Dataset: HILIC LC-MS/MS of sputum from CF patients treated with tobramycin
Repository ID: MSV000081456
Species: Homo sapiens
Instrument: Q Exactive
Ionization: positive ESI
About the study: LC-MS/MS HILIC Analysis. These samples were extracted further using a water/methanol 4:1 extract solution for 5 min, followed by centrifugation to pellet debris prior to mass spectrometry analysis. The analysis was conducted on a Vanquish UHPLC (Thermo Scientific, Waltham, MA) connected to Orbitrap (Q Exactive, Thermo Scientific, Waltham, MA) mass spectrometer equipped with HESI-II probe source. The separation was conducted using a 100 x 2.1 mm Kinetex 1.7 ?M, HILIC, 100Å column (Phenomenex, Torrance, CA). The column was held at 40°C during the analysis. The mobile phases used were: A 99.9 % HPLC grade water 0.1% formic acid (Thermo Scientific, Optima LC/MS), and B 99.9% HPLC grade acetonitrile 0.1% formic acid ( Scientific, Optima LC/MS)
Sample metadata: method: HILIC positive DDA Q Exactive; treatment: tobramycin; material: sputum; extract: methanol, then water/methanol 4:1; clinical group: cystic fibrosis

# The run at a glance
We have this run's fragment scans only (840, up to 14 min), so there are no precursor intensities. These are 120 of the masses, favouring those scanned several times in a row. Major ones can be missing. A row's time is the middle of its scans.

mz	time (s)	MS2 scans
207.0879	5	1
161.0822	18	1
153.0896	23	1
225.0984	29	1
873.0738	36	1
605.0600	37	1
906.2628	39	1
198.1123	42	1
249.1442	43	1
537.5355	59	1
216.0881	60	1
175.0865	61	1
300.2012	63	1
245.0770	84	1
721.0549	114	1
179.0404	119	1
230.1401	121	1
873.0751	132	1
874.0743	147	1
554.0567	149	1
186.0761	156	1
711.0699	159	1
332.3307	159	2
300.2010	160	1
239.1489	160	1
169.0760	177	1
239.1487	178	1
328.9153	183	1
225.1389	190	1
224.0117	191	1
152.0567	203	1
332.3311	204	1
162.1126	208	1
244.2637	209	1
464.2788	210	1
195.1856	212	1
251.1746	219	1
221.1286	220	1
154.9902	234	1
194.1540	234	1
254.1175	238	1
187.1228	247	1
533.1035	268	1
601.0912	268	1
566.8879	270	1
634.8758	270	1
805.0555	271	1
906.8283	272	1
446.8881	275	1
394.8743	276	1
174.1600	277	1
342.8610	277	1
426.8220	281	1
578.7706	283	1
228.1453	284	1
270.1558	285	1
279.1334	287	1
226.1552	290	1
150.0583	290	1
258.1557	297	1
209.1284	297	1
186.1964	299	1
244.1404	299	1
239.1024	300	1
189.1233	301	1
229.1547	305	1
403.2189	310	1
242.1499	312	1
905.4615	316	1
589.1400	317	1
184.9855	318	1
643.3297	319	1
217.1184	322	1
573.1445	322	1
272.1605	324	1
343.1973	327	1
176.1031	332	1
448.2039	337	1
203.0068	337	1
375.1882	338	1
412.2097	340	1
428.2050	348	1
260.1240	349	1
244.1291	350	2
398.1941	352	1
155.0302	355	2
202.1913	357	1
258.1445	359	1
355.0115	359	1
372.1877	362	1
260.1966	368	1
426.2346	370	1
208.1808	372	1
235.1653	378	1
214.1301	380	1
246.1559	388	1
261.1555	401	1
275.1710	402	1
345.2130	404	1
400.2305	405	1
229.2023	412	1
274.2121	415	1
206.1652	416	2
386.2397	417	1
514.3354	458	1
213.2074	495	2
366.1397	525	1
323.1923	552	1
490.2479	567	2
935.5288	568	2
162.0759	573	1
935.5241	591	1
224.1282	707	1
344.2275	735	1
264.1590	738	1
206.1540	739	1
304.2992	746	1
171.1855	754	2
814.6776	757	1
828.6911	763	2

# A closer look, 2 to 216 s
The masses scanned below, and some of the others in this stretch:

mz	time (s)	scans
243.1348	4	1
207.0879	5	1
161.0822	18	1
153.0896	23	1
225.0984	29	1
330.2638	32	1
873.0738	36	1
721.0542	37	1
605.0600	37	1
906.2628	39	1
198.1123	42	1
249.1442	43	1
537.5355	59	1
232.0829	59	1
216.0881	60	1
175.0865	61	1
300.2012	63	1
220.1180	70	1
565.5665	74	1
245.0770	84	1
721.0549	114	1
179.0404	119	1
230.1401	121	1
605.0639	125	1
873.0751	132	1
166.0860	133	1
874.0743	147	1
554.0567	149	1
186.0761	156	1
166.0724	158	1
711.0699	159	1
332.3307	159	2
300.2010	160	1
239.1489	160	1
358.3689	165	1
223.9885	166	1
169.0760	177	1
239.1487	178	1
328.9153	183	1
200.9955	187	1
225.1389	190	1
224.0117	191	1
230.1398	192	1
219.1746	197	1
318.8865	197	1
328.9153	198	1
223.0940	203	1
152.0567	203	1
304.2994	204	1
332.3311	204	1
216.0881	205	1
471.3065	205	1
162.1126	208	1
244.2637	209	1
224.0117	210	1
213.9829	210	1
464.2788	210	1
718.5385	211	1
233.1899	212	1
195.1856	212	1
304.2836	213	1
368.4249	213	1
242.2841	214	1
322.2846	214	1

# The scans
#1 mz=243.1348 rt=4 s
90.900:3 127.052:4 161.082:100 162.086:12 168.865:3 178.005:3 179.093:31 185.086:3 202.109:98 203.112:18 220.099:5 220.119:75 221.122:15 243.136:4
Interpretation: Composition C12H15N6+; not identified further. Another ion of the same compound would help confirm this. Estimated probability 0.97.

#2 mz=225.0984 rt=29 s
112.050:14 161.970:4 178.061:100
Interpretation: Ion formula probably C9H13N4O3+. Estimated probability 0.74.

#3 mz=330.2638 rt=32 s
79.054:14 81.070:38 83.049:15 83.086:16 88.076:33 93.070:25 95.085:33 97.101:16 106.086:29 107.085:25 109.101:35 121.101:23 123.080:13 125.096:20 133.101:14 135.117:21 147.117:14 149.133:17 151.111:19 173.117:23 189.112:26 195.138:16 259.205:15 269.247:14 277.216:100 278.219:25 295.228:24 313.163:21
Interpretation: Composition C18H36NO4+; not identified further. Estimated probability 1.00.

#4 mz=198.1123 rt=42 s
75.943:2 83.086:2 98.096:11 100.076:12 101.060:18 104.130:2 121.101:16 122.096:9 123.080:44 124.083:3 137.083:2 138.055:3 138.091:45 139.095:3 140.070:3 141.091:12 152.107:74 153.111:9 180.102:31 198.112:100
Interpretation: Likely formula C10H15NO3 ([M+H]+, ion C10H16NO3+). Estimated probability 0.72.
Chance of each structure for C10H15NO3 [M+H]+: 0.09 1,6-octadienoylglycine, CC=CCCCC(C=O)=NCC(=O)O; 0.91 other

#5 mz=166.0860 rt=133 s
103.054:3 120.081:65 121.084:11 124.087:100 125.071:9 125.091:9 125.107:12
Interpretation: Losses from the precursor: CH2O2 to 120.081. Composition C9H12NO2+; not identified further.

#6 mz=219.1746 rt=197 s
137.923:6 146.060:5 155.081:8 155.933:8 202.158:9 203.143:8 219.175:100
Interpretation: Composition C15H23O+; not identified further. A better scan would help confirm this.

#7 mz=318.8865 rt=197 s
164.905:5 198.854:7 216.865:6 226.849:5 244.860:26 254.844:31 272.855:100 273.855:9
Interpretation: Likely inorganic or metal-containing ion. Estimated probability 0.80.

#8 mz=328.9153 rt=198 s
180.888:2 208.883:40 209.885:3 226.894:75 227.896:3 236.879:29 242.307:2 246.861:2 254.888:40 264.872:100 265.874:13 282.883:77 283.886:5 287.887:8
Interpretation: Likely inorganic or metal-containing ion. Estimated probability 0.80.

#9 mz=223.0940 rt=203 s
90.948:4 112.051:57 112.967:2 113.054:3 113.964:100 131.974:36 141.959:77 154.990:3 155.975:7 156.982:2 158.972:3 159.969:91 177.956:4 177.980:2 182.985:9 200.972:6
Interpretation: Composition C8H11N6O2+; not identified further. Much of the strong signal is not assigned to this ion.

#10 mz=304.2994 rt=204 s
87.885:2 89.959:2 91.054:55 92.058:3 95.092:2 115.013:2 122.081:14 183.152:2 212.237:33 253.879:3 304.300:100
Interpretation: Composition C21H38N+; not identified further. Estimated probability 0.98. Likely class: Benzene and substituted derivatives. A better scan would help confirm this.

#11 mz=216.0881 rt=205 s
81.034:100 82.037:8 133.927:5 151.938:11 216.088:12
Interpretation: [M+H]+ of C10H9N5O; probably kinetin, c1coc(CNc2[nH]cnc3ncnc2-3)c1 or a near isomer. Estimated probability 0.80.
Chance of each structure for C10H9N5O [M+H]+: 0.38 kinetin, c1coc(CNc2[nH]cnc3ncnc2-3)c1; 0.04 N-(furan-2-ylmethyl)-1H-pyrazolo[5,4-d]pyrimidin-4-amine, c1coc(CN=c2ncnc3[nH][nH]cc2-3)c1; 0.04 3-(furan-2-ylmethyl)-7H-purin-6-imine, N=c1ncn(Cc2ccco2)c2nc[nH]c12; 0.54 other

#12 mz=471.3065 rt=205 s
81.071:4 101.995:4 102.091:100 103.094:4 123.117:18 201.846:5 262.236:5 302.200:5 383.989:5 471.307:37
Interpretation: Likely formula C24H42N2O7 ([M+H]+, ion C24H43N2O7+). Estimated probability 0.78.

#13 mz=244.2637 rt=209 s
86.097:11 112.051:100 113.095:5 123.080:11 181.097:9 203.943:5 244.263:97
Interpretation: Small ions: 86.097 C5H12N+.

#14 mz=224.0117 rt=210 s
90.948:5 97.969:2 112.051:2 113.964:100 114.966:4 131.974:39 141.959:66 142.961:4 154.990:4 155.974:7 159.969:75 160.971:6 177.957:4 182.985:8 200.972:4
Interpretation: Likely inorganic or metal-containing ion. Estimated probability 0.80.

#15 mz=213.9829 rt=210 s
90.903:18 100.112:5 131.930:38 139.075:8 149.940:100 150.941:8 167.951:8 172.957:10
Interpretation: Likely inorganic or metal-containing ion. Estimated probability 0.80.

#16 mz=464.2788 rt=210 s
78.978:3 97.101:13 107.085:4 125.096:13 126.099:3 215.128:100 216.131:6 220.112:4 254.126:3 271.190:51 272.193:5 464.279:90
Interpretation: Small ions: 125.096 C8H13O+, 97.101 C7H13+.

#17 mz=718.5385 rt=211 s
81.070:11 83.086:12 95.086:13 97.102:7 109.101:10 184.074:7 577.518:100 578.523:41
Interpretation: Composition C39H77NO8P+; not identified further. Estimated probability 1.00.

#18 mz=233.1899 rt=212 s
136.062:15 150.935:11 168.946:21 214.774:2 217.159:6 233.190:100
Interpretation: Ion formula probably C16H25O+. A better scan would help confirm this.

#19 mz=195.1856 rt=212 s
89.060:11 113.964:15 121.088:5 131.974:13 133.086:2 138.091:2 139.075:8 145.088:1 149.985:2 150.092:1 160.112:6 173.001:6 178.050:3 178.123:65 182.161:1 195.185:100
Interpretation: No confident match or formula.

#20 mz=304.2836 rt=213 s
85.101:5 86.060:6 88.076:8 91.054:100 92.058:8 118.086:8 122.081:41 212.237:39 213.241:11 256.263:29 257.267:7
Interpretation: Ion formula probably C17H38NO3+. A better scan would help confirm this. Estimated probability 0.63.

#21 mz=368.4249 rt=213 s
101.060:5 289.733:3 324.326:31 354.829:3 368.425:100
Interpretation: Ion formula probably C25H54N+.

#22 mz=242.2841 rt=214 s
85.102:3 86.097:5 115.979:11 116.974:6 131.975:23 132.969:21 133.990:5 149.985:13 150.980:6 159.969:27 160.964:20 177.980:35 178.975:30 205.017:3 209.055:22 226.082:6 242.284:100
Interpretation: Likely inorganic or metal-containing ion. Estimated probability 0.80.

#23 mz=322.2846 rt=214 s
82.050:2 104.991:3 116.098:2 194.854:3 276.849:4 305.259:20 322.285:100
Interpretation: Losses from the precursor: NH3 to 305.259. Ion formula probably C19H36N3O+. Estimated probability 0.63.

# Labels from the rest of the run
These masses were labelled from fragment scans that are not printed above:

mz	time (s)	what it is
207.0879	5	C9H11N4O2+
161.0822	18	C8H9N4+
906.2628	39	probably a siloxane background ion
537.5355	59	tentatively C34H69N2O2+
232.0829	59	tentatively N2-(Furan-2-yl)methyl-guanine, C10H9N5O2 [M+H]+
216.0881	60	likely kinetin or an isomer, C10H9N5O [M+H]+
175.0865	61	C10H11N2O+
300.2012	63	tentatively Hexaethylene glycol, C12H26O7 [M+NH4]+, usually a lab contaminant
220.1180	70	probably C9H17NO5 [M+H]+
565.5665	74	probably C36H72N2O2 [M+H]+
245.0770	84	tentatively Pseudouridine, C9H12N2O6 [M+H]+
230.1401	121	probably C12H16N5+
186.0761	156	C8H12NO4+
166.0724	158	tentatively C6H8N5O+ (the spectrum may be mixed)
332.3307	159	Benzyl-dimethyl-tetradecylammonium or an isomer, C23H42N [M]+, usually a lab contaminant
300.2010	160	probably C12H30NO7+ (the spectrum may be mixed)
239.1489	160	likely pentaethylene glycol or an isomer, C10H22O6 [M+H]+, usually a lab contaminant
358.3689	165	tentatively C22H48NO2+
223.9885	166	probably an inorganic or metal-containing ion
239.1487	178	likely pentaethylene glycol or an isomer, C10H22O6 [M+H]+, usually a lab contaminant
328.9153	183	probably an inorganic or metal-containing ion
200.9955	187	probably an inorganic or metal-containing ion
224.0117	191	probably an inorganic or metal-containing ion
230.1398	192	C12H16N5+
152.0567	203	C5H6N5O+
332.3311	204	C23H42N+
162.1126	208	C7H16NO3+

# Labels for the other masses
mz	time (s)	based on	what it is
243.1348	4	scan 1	probably C12H15N6+
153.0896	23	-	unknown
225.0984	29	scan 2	tentatively C9H13N4O3+
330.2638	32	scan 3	C18H36NO4+
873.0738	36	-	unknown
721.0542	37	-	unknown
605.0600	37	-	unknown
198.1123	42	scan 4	probably C10H15NO3 [M+H]+
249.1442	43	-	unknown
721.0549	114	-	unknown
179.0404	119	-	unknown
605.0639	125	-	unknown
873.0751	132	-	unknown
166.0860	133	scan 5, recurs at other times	probably C9H12NO2+ (perhaps background, or a peak's tail)
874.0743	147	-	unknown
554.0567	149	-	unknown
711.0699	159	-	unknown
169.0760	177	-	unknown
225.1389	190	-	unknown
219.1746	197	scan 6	probably C15H23O+
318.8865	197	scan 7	probably an inorganic or metal-containing ion
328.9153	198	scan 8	probably an inorganic or metal-containing ion
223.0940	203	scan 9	probably C8H11N6O2+ (the spectrum may be mixed)
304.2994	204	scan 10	probably C21H38N+
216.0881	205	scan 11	likely kinetin or an isomer, C10H9N5O [M+H]+
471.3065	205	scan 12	probably C24H42N2O7 [M+H]+
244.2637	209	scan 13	unknown
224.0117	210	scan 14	probably an inorganic or metal-containing ion
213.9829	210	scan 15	probably an inorganic or metal-containing ion
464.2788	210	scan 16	unknown
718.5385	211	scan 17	C39H77NO8P+
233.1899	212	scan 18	tentatively C16H25O+
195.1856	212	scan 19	unknown
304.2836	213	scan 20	tentatively C17H38NO3+
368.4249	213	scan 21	tentatively C25H54N+
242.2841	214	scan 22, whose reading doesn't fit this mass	unknown
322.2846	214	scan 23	tentatively C19H36N3O+